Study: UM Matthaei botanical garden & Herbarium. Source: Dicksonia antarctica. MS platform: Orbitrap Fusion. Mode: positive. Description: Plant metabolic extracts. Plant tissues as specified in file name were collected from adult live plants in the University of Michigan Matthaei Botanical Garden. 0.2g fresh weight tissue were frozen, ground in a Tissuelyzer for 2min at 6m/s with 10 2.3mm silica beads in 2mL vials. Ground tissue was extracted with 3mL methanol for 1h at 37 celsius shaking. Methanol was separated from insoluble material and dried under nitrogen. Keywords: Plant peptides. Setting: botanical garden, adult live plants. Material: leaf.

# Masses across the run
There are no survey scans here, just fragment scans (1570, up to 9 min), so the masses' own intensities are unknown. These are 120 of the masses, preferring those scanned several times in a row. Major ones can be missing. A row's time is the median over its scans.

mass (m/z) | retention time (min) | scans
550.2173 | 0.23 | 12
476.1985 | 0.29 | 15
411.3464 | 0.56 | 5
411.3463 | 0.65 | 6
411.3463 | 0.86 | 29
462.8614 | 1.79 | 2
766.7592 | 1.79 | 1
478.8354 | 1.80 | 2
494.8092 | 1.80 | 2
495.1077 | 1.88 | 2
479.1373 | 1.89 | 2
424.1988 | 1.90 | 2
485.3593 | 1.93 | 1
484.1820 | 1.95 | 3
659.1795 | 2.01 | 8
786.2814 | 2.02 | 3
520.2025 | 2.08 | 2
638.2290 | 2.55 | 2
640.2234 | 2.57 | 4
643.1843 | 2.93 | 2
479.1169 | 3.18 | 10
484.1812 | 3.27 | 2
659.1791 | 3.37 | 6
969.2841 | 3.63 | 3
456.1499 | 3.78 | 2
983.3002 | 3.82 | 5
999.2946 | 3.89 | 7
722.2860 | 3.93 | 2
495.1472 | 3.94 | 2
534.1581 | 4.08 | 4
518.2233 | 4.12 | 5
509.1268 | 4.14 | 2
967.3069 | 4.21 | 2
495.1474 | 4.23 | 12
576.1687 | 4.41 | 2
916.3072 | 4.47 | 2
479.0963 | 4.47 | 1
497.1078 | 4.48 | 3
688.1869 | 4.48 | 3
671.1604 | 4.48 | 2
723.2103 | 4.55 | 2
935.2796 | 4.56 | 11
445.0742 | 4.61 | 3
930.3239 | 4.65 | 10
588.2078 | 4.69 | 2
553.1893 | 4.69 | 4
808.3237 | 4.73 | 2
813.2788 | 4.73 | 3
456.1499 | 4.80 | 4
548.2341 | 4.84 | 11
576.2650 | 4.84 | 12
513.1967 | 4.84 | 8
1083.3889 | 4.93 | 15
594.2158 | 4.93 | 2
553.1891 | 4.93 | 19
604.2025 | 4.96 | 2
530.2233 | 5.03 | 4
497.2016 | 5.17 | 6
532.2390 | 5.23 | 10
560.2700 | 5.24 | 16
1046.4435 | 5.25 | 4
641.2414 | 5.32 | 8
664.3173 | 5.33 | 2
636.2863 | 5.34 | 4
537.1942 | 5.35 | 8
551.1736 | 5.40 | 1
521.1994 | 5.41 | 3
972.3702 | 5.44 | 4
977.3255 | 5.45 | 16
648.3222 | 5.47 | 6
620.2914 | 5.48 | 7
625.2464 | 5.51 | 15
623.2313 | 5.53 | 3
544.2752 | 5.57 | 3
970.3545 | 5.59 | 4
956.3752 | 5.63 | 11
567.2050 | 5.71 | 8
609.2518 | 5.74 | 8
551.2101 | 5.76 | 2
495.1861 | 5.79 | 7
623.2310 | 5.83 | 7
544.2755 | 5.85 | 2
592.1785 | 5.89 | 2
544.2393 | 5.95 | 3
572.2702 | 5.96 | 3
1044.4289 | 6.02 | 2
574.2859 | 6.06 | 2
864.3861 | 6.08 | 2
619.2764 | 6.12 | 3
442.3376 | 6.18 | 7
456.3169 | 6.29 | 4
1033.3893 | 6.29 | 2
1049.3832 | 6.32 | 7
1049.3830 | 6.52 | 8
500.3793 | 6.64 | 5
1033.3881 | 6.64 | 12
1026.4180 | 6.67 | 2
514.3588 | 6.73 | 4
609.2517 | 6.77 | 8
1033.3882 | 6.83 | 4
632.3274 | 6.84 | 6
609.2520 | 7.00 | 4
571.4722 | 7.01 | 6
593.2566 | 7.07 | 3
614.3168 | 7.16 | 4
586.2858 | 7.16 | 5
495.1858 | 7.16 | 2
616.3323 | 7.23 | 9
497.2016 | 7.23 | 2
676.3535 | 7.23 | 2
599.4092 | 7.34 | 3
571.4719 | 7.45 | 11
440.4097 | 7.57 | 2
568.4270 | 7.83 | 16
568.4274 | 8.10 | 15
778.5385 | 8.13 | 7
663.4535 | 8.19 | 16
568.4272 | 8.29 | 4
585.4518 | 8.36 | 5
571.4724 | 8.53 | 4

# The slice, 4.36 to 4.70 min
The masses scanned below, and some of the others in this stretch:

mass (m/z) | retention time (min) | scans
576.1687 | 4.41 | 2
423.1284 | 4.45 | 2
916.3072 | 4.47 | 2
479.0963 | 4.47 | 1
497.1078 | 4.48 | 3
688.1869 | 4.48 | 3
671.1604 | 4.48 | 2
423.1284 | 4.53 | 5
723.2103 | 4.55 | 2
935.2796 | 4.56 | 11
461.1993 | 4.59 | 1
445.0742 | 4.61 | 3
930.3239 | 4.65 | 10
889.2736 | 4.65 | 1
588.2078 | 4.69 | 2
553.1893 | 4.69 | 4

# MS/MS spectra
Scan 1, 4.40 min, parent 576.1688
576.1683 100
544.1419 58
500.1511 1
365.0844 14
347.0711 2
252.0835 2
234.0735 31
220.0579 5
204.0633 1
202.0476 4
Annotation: Likely formula C25H31NO13 ([M+Na]+, ion C25H31NNaO13+). Confidence 0.93.
Annotated peaks: m/z 202.0476 C9H9NNaO3+; m/z 220.0579 C9H11NNaO4+; m/z 234.0735 C10H13NNaO4+; m/z 365.0844 C15H18NaO9+; m/z 544.1419 C24H27NNaO12+ (loss of CH4O); m/z 576.1683 C25H31NNaO13+ precursor

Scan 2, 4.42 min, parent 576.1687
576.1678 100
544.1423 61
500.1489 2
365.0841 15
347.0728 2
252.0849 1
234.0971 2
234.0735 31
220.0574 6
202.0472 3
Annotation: Likely formula C25H31NO13 ([M+Na]+, ion C25H31NNaO13+). Confidence 0.93.
Annotated peaks: m/z 202.0472 C9H9NNaO3+; m/z 220.0574 C9H11NNaO4+; m/z 234.0735 C10H13NNaO4+; m/z 365.0841 C15H18NaO9+; m/z 544.1423 C24H27NNaO12+ (loss of CH4O); m/z 576.1678 C25H31NNaO13+ precursor

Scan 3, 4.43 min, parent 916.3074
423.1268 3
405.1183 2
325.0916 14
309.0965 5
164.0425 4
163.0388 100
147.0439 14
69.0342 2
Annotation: Likely formula C40H50O23 ([M+NH4]+, ion C40H54NO23+). Confidence 0.77.
Annotated peaks: m/z 147.0439 C9H7O2+; m/z 309.0965 C15H17O7+; m/z 325.0916 C15H17O8+

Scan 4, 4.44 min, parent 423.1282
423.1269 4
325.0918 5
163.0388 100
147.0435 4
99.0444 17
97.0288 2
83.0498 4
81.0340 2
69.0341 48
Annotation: [M+H-H2O]+ of C20H24O11; a weak lead is C=C(CCO)C(=O)OCC1OC(OC(=O)C=Cc2ccc(O)c(O)c2)C(O)C(O)C1O or something close to it. Confidence 0.51.
Chance of each structure for C20H24O11 [M+H-H2O]+: C=C(CCO)C(=O)OCC1OC(OC(=O)C=Cc2ccc(O)c(O)c2)C(O)C(O)C1O, p=41%; not listed, p=59%
Annotated peaks: m/z 69.0341 C4H5O+; m/z 99.0444 C5H7O2+; m/z 147.0435 C9H7O2+; m/z 325.0918 C15H17O8+ (loss of C5H6O2); m/z 423.1269 C20H23O10+ precursor

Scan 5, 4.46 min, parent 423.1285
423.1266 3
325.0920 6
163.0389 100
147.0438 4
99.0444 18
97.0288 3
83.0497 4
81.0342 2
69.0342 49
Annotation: [M+H-H2O]+ of C20H24O11; a weak lead is C=C(CCO)C(=O)OCC1OC(OC(=O)C=Cc2ccc(O)c(O)c2)C(O)C(O)C1O or something close to it. Confidence 0.51.
Chance of each structure for C20H24O11 [M+H-H2O]+: C=C(CCO)C(=O)OCC1OC(OC(=O)C=Cc2ccc(O)c(O)c2)C(O)C(O)C1O, p=41%; not listed, p=59%
Annotated peaks: m/z 69.0342 C4H5O+; m/z 99.0444 C5H7O2+; m/z 325.0920 C15H17O8+ (loss of C5H6O2); m/z 423.1266 C20H23O10+ precursor

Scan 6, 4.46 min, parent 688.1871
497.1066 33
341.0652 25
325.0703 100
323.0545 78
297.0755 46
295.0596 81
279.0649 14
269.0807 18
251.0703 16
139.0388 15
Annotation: Likely formula C32H30O16 ([M+NH4]+, ion C32H34NO16+). Confidence 0.99. Class: 2-arylbenzofuran flavonoids.
Annotated peaks: m/z 139.0388 C7H7O3+; m/z 251.0703 C16H11O3+; m/z 269.0807 C16H13O4+; m/z 279.0649 C17H11O4+; m/z 295.0596 C17H11O5+; m/z 297.0755 C17H13O5+; m/z 323.0545 C18H11O6+; m/z 325.0703 C18H13O6+; m/z 341.0652 C18H13O7+; m/z 497.1066 C25H21O11+

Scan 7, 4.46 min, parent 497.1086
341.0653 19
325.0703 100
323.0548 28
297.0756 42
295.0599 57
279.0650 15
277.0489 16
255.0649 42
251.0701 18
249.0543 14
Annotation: The ion is C25H21O11+. Confidence 0.98.
Annotated peaks: m/z 249.0543 C16H9O3+; m/z 251.0701 C16H11O3+; m/z 255.0649 C15H11O4+; m/z 277.0489 C17H9O4+; m/z 279.0650 C17H11O4+; m/z 295.0599 C17H11O5+; m/z 297.0756 C17H13O5+; m/z 323.0548 C18H11O6+; m/z 325.0703 C18H13O6+; m/z 341.0653 C18H13O7+

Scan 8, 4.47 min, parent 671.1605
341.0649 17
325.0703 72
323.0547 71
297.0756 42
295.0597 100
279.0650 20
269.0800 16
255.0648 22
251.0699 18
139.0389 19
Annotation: Elutes with scan 6, and together they fit one molecule, C32H30O16, as [M+NH4]+ there and [M+H]+ here. That would make the ion C32H31O16+.
Annotated peaks: m/z 139.0389 C7H7O3+; m/z 251.0699 C16H11O3+; m/z 255.0648 C15H11O4+; m/z 269.0800 C16H13O4+; m/z 279.0650 C17H11O4+; m/z 295.0597 C17H11O5+; m/z 297.0756 C17H13O5+; m/z 323.0547 C18H11O6+; m/z 325.0703 C18H13O6+; m/z 341.0649 C18H13O7+

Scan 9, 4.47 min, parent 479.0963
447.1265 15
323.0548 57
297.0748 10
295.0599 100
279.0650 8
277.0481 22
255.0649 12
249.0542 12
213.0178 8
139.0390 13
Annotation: Ion formula probably C25H19O10+. Confidence 0.89.
Annotated peaks: m/z 139.0390 C7H7O3+; m/z 249.0542 C16H9O3+; m/z 255.0649 C15H11O4+; m/z 279.0650 C17H11O4+; m/z 295.0599 C17H11O5+; m/z 297.0748 C17H13O5+; m/z 323.0548 C18H11O6+

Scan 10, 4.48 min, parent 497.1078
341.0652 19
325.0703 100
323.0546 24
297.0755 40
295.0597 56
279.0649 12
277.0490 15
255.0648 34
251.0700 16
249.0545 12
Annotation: The ion is C25H21O11+. Confidence 0.98.
Annotated peaks: m/z 249.0545 C16H9O3+; m/z 251.0700 C16H11O3+; m/z 255.0648 C15H11O4+; m/z 277.0490 C17H9O4+; m/z 279.0649 C17H11O4+; m/z 295.0597 C17H11O5+; m/z 297.0755 C17H13O5+; m/z 323.0546 C18H11O6+; m/z 325.0703 C18H13O6+; m/z 341.0652 C18H13O7+

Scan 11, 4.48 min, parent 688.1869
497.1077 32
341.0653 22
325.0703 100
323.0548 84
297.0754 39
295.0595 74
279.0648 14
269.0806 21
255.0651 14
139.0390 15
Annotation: Likely formula C32H30O16 ([M+NH4]+, ion C32H34NO16+). Confidence 0.99.
Annotated peaks: m/z 139.0390 C7H7O3+; m/z 255.0651 C15H11O4+; m/z 269.0806 C16H13O4+; m/z 279.0648 C17H11O4+; m/z 295.0595 C17H11O5+; m/z 297.0754 C17H13O5+; m/z 323.0548 C18H11O6+; m/z 325.0703 C18H13O6+; m/z 341.0653 C18H13O7+; m/z 497.1077 C25H21O11+

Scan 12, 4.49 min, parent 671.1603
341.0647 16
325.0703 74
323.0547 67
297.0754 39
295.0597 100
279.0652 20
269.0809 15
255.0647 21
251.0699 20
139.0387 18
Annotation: Appears at about the same time as scan 6, and together they fit one molecule, C32H30O16, as [M+NH4]+ there and [M+H]+ here. So this ion is probably C32H31O16+.
Annotated peaks: m/z 139.0387 C7H7O3+; m/z 251.0699 C16H11O3+; m/z 255.0647 C15H11O4+; m/z 269.0809 C16H13O4+; m/z 279.0652 C17H11O4+; m/z 295.0597 C17H11O5+; m/z 297.0754 C17H13O5+; m/z 323.0547 C18H11O6+; m/z 325.0703 C18H13O6+; m/z 341.0647 C18H13O7+

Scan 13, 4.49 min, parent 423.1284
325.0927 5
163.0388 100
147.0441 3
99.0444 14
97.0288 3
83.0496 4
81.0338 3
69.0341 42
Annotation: [M+H-H2O]+ of C20H24O11; a weak lead is C=C(CCO)C(=O)OCC1OC(OC(=O)C=Cc2ccc(O)c(O)c2)C(O)C(O)C1O or something close to it. Confidence 0.51.
Chance of each structure for C20H24O11 [M+H-H2O]+: C=C(CCO)C(=O)OCC1OC(OC(=O)C=Cc2ccc(O)c(O)c2)C(O)C(O)C1O, p=41%; not listed, p=59%
Annotated peaks: m/z 69.0341 C4H5O+; m/z 99.0444 C5H7O2+; m/z 325.0927 C15H17O8+ (loss of C5H6O2)

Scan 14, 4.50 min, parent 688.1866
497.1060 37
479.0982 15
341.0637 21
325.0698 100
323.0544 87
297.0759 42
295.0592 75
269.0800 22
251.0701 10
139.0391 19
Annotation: Likely formula C32H30O16 ([M+NH4]+, ion C32H34NO16+). Confidence 0.99.
Annotated peaks: m/z 139.0391 C7H7O3+; m/z 251.0701 C16H11O3+; m/z 269.0800 C16H13O4+; m/z 295.0592 C17H11O5+; m/z 297.0759 C17H13O5+; m/z 323.0544 C18H11O6+; m/z 325.0698 C18H13O6+; m/z 479.0982 C25H19O10+; m/z 497.1060 C25H21O11+

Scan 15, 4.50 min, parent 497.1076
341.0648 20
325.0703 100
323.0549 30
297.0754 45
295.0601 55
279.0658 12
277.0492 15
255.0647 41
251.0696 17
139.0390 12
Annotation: The ion is C25H21O11+. Confidence 0.98.
Annotated peaks: m/z 139.0390 C7H7O3+; m/z 251.0696 C16H11O3+; m/z 255.0647 C15H11O4+; m/z 277.0492 C17H9O4+; m/z 279.0658 C17H11O4+; m/z 295.0601 C17H11O5+; m/z 297.0754 C17H13O5+; m/z 323.0549 C18H11O6+; m/z 325.0703 C18H13O6+; m/z 341.0648 C18H13O7+

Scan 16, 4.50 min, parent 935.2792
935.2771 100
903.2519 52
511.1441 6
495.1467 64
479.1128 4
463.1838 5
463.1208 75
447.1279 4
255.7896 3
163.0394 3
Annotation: Ion formula probably C43H51O23+. This ion alone may not settle the call. Confidence 0.58.
Annotated peaks: m/z 447.1279 C22H23O10+; m/z 463.1838 C20H31O12+; m/z 479.1128 C29H19O7+; m/z 495.1467 C30H23O7+; m/z 511.1441 C23H27O13+; m/z 903.2519 C42H47O22+ (loss of CH4O); m/z 935.2771 C43H51O23+ precursor

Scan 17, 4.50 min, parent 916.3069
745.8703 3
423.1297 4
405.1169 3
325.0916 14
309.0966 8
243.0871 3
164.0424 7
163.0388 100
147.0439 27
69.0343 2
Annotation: Likely formula C40H50O23 ([M+NH4]+, ion C40H54NO23+). Confidence 0.77.
Annotated peaks: m/z 147.0439 C9H7O2+; m/z 309.0966 C15H17O7+; m/z 325.0916 C15H17O8+; m/z 423.1297 C20H23O10+

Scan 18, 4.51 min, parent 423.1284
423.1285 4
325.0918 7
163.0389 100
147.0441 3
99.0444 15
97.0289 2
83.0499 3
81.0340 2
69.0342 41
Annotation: [M+H-H2O]+ of C20H24O11; a weak lead is C=C(CCO)C(=O)OCC1OC(OC(=O)C=Cc2ccc(O)c(O)c2)C(O)C(O)C1O or something close to it. Confidence 0.51.
Chance of each structure for C20H24O11 [M+H-H2O]+: C=C(CCO)C(=O)OCC1OC(OC(=O)C=Cc2ccc(O)c(O)c2)C(O)C(O)C1O, p=41%; not listed, p=59%
Annotated peaks: m/z 69.0342 C4H5O+; m/z 99.0444 C5H7O2+; m/z 325.0918 C15H17O8+ (loss of C5H6O2); m/z 423.1285 C20H23O10+ precursor

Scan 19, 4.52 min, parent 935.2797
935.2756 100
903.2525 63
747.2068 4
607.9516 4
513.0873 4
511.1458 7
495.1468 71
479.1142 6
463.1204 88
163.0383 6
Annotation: Likely formula C41H52O23 ([M+Na]+, ion C41H52NaO23+). This ion alone may not settle the call. Confidence 0.90.
Annotated peaks: m/z 903.2525 C40H48NaO22+ (loss of CH4O); m/z 935.2756 C41H52NaO23+ precursor

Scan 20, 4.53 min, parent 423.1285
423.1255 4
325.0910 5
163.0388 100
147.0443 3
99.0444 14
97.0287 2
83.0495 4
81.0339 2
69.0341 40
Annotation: [M+H-H2O]+ of C20H24O11; a weak lead is C=C(CCO)C(=O)OCC1OC(OC(=O)C=Cc2ccc(O)c(O)c2)C(O)C(O)C1O or something close to it. Confidence 0.51.
Chance of each structure for C20H24O11 [M+H-H2O]+: C=C(CCO)C(=O)OCC1OC(OC(=O)C=Cc2ccc(O)c(O)c2)C(O)C(O)C1O, p=41%; not listed, p=59%
Annotated peaks: m/z 69.0341 C4H5O+; m/z 99.0444 C5H7O2+; m/z 325.0910 C15H17O8+ (loss of C5H6O2); m/z 423.1255 C20H23O10+ precursor

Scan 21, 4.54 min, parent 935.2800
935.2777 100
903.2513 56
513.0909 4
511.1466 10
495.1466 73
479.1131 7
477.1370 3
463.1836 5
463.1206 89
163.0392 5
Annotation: Likely formula C41H52O23 ([M+Na]+, ion C41H52NaO23+). This ion alone may not settle the call. Confidence 0.90.
Annotated peaks: m/z 463.1206 C20H24NaO11+; m/z 463.1836 C20H31O12+; m/z 903.2513 C40H48NaO22+ (loss of CH4O); m/z 935.2777 C41H52NaO23+ precursor

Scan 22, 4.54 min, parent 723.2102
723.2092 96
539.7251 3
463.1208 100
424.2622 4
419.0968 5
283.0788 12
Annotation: The ion is C31H40NaO18+. Confidence 0.95.
Annotated peaks: m/z 283.0788 C11H16NaO7+; m/z 463.1208 C20H24NaO11+; m/z 723.2092 C31H40NaO18+ precursor

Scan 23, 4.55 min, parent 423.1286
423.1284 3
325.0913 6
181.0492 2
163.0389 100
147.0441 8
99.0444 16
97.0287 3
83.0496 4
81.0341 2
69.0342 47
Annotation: [M+H-H2O]+ of C20H24O11; a weak lead is C=C(CCO)C(=O)OCC1OC(OC(=O)C=Cc2ccc(O)c(O)c2)C(O)C(O)C1O or something close to it. Confidence 0.51.
Chance of each structure for C20H24O11 [M+H-H2O]+: C=C(CCO)C(=O)OCC1OC(OC(=O)C=Cc2ccc(O)c(O)c2)C(O)C(O)C1O, p=41%; not listed, p=59%
Annotated peaks: m/z 69.0342 C4H5O+; m/z 99.0444 C5H7O2+; m/z 147.0441 C9H7O2+; m/z 325.0913 C15H17O8+ (loss of C5H6O2); m/z 423.1284 C20H23O10+ precursor

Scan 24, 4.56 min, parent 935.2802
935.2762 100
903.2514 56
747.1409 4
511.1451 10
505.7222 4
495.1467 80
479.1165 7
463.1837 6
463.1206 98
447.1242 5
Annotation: Likely formula C41H52O23 ([M+Na]+, ion C41H52NaO23+). This ion alone may not settle the call. Confidence 0.90.
Annotated peaks: m/z 447.1242 C29H19O5+; m/z 463.1206 C20H24NaO11+; m/z 463.1837 C20H31O12+; m/z 903.2514 C40H48NaO22+ (loss of CH4O); m/z 935.2762 C41H52NaO23+ precursor

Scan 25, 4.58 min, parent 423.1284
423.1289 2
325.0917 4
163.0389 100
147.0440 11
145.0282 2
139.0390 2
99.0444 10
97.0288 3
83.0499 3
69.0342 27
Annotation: [M+H-H2O]+ of C20H24O11; a weak lead is C=C(CCO)C(=O)OCC1OC(OC(=O)C=Cc2ccc(O)c(O)c2)C(O)C(O)C1O or something close to it. Confidence 0.51.
Chance of each structure for C20H24O11 [M+H-H2O]+: C=C(CCO)C(=O)OCC1OC(OC(=O)C=Cc2ccc(O)c(O)c2)C(O)C(O)C1O, p=41%; not listed, p=59%
Annotated peaks: m/z 69.0342 C4H5O+; m/z 99.0444 C5H7O2+; m/z 147.0440 C9H7O2+; m/z 325.0917 C15H17O8+ (loss of C5H6O2); m/z 423.1289 C20H23O10+ precursor

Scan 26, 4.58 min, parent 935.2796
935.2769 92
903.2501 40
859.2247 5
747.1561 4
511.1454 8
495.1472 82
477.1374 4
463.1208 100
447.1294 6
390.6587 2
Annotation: Likely formula C41H52O23 ([M+Na]+, ion C41H52NaO23+). This ion alone may not settle the call. Confidence 0.90.
Annotated peaks: m/z 447.1294 C22H23O10+; m/z 463.1208 C20H24NaO11+; m/z 495.1472 C21H28NaO12+; m/z 859.2247 C38H44NaO21+ (loss of C3H8O2); m/z 903.2501 C40H48NaO22+ (loss of CH4O); m/z 935.2769 C41H52NaO23+ precursor

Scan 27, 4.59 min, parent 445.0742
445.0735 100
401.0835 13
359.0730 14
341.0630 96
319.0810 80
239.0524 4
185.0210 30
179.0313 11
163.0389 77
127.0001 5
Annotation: Likely formula C19H18O11 ([M+Na]+, ion C19H18NaO11+). Confidence 0.98.
Annotated peaks: m/z 127.0001 C3H4NaO4+; m/z 179.0313 C7H8NaO4+; m/z 185.0210 C9H6NaO3+; m/z 319.0810 C16H15O7+; m/z 341.0630 C16H14NaO7+; m/z 359.0730 C16H16NaO8+ (loss of C3H2O3); m/z 401.0835 C18H18NaO9+ (loss of CO2); m/z 445.0735 C19H18NaO11+ precursor

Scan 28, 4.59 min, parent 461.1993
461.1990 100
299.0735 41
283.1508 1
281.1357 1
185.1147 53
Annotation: Tentative formulas, best first: C19H34NaO11+ 0.70. If right, neutral C19H34O11, [M+Na]+. Under C19H34NaO11+: peaks explained: 299.0735 C11H16NaO8+, 185.1147 C8H18NaO3+. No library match.

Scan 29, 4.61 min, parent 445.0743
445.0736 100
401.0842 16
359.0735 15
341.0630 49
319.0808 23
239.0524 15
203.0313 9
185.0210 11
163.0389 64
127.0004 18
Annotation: Likely formula C19H18O11 ([M+Na]+, ion C19H18NaO11+). Confidence 0.98. Class: Carboxylic acids and derivatives.
Annotated peaks: m/z 127.0004 C3H4NaO4+; m/z 185.0210 C9H6NaO3+; m/z 203.0313 C9H8NaO4+; m/z 239.0524 C9H12NaO6+; m/z 341.0630 C16H14NaO7+; m/z 359.0735 C16H16NaO8+ (loss of C3H2O3); m/z 401.0842 C18H18NaO9+ (loss of CO2); m/z 445.0736 C19H18NaO11+ precursor

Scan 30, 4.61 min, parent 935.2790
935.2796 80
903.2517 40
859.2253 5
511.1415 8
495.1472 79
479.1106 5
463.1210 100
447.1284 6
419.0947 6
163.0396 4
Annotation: Likely formula C41H52O23 ([M+Na]+, ion C41H52NaO23+). This ion alone may not settle the call. Confidence 0.90.
Annotated peaks: m/z 419.0947 C18H20NaO10+; m/z 463.1210 C20H24NaO11+; m/z 495.1472 C21H28NaO12+; m/z 859.2253 C38H44NaO21+ (loss of C3H8O2); m/z 903.2517 C40H48NaO22+ (loss of CH4O); m/z 935.2796 C41H52NaO23+ precursor

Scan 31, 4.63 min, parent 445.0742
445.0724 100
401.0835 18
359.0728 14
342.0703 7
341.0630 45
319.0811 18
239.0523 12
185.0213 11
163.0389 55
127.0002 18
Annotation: Likely formula C19H18O11 ([M+Na]+, ion C19H18NaO11+). Confidence 0.98.
Annotated peaks: m/z 127.0002 C3H4NaO4+; m/z 185.0213 C9H6NaO3+; m/z 239.0523 C9H12NaO6+; m/z 319.0811 C16H15O7+; m/z 341.0630 C16H14NaO7+; m/z 342.0703 C16H15NaO7+•; m/z 359.0728 C16H16NaO8+ (loss of C3H2O3); m/z 401.0835 C18H18NaO9+ (loss of CO2); m/z 445.0724 C19H18NaO11+ precursor

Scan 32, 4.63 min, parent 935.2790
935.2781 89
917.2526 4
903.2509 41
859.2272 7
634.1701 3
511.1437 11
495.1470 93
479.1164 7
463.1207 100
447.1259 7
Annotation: Likely formula C41H52O23 ([M+Na]+, ion C41H52NaO23+). This ion alone may not settle the call. Confidence 0.90.
Annotated peaks: m/z 447.1259 C20H24NaO10+; m/z 463.1207 C20H24NaO11+; m/z 495.1470 C21H28NaO12+; m/z 903.2509 C40H48NaO22+ (loss of CH4O); m/z 935.2781 C41H52NaO23+ precursor

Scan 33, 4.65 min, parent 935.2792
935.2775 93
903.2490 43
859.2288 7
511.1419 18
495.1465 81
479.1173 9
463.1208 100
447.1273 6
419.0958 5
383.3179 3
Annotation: Likely formula C41H52O23 ([M+Na]+, ion C41H52NaO23+). This ion alone may not settle the call. Confidence 0.90.
Annotated peaks: m/z 463.1208 C20H24NaO11+; m/z 935.2775 C41H52NaO23+ precursor

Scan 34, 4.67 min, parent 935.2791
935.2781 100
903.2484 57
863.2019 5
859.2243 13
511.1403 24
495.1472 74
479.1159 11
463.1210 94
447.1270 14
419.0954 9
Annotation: Likely formula C41H52O23 ([M+Na]+, ion C41H52NaO23+). This ion alone may not settle the call. Confidence 0.90.
Annotated peaks: m/z 419.0954 C18H20NaO10+; m/z 463.1210 C20H24NaO11+; m/z 479.1159 C20H24NaO12+; m/z 495.1472 C21H28NaO12+; m/z 859.2243 C38H44NaO21+ (loss of C3H8O2); m/z 935.2781 C41H52NaO23+ precursor

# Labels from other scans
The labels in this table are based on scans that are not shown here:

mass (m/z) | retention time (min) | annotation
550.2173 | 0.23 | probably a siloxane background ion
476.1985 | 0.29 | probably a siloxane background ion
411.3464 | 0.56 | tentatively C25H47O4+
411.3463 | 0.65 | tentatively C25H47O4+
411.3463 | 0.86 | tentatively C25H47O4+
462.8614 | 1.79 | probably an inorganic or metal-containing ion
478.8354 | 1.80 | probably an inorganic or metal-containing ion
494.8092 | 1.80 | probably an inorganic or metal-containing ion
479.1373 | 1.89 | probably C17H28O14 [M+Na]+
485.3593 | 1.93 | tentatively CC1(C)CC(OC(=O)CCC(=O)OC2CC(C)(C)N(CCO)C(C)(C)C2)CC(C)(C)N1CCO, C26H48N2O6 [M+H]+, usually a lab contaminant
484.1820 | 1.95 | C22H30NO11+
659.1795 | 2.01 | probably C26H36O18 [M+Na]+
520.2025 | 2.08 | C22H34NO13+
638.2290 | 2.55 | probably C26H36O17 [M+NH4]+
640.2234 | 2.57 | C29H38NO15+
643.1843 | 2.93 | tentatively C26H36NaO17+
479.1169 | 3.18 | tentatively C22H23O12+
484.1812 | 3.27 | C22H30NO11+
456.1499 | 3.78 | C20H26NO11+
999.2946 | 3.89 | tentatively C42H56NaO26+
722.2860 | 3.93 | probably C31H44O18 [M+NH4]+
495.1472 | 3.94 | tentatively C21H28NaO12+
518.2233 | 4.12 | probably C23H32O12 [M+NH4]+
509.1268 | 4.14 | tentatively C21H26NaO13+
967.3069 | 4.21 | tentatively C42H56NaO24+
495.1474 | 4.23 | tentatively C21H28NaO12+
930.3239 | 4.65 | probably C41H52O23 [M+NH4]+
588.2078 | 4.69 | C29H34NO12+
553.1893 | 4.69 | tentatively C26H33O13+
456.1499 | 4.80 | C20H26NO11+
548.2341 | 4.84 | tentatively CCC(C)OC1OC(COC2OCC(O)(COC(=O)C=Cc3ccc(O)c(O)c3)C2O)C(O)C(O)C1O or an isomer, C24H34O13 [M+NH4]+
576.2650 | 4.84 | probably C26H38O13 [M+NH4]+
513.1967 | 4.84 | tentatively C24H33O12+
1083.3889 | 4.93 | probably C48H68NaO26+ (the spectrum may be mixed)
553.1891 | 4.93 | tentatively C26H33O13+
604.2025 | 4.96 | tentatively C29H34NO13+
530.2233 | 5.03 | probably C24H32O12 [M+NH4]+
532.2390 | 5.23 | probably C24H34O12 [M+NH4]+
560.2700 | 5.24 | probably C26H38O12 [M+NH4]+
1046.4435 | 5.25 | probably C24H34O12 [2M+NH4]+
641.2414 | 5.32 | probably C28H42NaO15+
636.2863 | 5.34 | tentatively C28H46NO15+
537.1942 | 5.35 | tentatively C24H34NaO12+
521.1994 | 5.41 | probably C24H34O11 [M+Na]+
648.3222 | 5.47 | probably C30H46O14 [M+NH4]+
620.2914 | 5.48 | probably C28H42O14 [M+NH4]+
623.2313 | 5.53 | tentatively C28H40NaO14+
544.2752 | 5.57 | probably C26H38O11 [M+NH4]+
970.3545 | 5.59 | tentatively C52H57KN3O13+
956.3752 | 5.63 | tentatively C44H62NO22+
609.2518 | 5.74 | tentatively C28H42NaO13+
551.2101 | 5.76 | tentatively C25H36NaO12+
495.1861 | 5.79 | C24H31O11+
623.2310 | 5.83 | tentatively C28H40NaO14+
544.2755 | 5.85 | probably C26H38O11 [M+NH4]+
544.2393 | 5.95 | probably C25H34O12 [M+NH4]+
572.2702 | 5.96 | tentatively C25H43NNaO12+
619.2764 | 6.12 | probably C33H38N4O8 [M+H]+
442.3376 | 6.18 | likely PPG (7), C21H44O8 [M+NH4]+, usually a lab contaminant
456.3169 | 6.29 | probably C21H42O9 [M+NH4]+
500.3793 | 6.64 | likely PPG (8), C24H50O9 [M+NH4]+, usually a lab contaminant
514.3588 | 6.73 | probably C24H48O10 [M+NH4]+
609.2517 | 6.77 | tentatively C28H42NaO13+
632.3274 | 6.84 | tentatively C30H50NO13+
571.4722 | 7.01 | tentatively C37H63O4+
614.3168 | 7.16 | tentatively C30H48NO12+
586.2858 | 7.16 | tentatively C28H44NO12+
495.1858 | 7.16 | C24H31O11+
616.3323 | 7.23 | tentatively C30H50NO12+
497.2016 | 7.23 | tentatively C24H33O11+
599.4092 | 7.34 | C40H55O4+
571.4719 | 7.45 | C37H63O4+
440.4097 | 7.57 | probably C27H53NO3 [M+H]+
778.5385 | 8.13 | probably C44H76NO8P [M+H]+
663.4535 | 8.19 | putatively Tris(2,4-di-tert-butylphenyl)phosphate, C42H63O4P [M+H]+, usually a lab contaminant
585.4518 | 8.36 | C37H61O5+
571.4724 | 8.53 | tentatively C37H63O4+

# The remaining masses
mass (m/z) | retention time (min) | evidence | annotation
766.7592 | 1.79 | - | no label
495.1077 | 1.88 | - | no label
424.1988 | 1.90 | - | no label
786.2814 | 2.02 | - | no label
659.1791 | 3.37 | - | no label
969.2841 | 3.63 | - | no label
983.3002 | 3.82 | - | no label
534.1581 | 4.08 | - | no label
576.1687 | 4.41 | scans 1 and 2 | probably C25H31NO13 [M+Na]+
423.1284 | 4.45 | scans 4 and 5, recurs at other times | tentatively C=C(CCO)C(=O)OCC1OC(OC(=O)C=Cc2ccc(O)c(O)c2)C(O)C(O)C1O or an isomer, C20H24O11 [M+H-H2O]+ (perhaps background, or a peak's tail)
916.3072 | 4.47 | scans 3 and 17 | probably C40H50O23 [M+NH4]+
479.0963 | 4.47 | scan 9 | tentatively C25H19O10+
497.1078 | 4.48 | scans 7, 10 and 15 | C25H21O11+
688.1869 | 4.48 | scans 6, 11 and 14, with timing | probably [M+NH4]+ of the molecule that gives 671.1604 (C32H30O16)
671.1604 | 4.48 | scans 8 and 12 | probably C32H30O16 [M+H]+
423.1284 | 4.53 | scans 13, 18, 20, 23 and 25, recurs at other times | tentatively C=C(CCO)C(=O)OCC1OC(OC(=O)C=Cc2ccc(O)c(O)c2)C(O)C(O)C1O or an isomer, C20H24O11 [M+H-H2O]+ (perhaps background, or a peak's tail)
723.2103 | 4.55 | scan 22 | C31H40NaO18+
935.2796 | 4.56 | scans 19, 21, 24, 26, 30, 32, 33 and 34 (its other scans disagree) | probably C41H52O23 [M+Na]+
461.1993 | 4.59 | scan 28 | no label
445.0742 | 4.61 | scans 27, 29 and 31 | probably C19H18O11 [M+Na]+
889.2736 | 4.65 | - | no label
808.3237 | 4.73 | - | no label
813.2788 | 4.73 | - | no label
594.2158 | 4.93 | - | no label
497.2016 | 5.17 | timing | probably [M+H-H2O]+ of the molecule that gives 1046.4435 (C24H34O12)
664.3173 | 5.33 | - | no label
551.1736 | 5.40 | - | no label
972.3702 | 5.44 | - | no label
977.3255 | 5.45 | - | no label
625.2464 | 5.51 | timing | probably [M+Na]+ of the molecule that gives 620.2914 (C28H42O14)
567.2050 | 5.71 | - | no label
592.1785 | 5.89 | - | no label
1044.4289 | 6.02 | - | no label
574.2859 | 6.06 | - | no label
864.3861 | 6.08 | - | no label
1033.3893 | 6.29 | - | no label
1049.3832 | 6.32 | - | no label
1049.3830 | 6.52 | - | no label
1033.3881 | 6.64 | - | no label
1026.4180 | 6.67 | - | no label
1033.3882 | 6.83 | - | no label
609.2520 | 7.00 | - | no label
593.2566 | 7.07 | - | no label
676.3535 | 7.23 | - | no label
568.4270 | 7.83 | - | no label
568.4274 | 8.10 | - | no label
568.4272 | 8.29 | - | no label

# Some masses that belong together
- At 4.48 min, 2 masses probably come from one molecule, C32H30O16: 671.1604 [M+H]+ and 688.1869 [M+NH4]+.
- At 5.25 min, 2 masses probably come from one molecule, C24H34O12: 1046.4435 [2M+NH4]+ and 497.2016 [M+H-H2O]+.
- At 5.48 min, 2 masses probably come from one molecule, C28H42O14: 620.2914 [M+NH4]+ and 625.2464 [M+Na]+.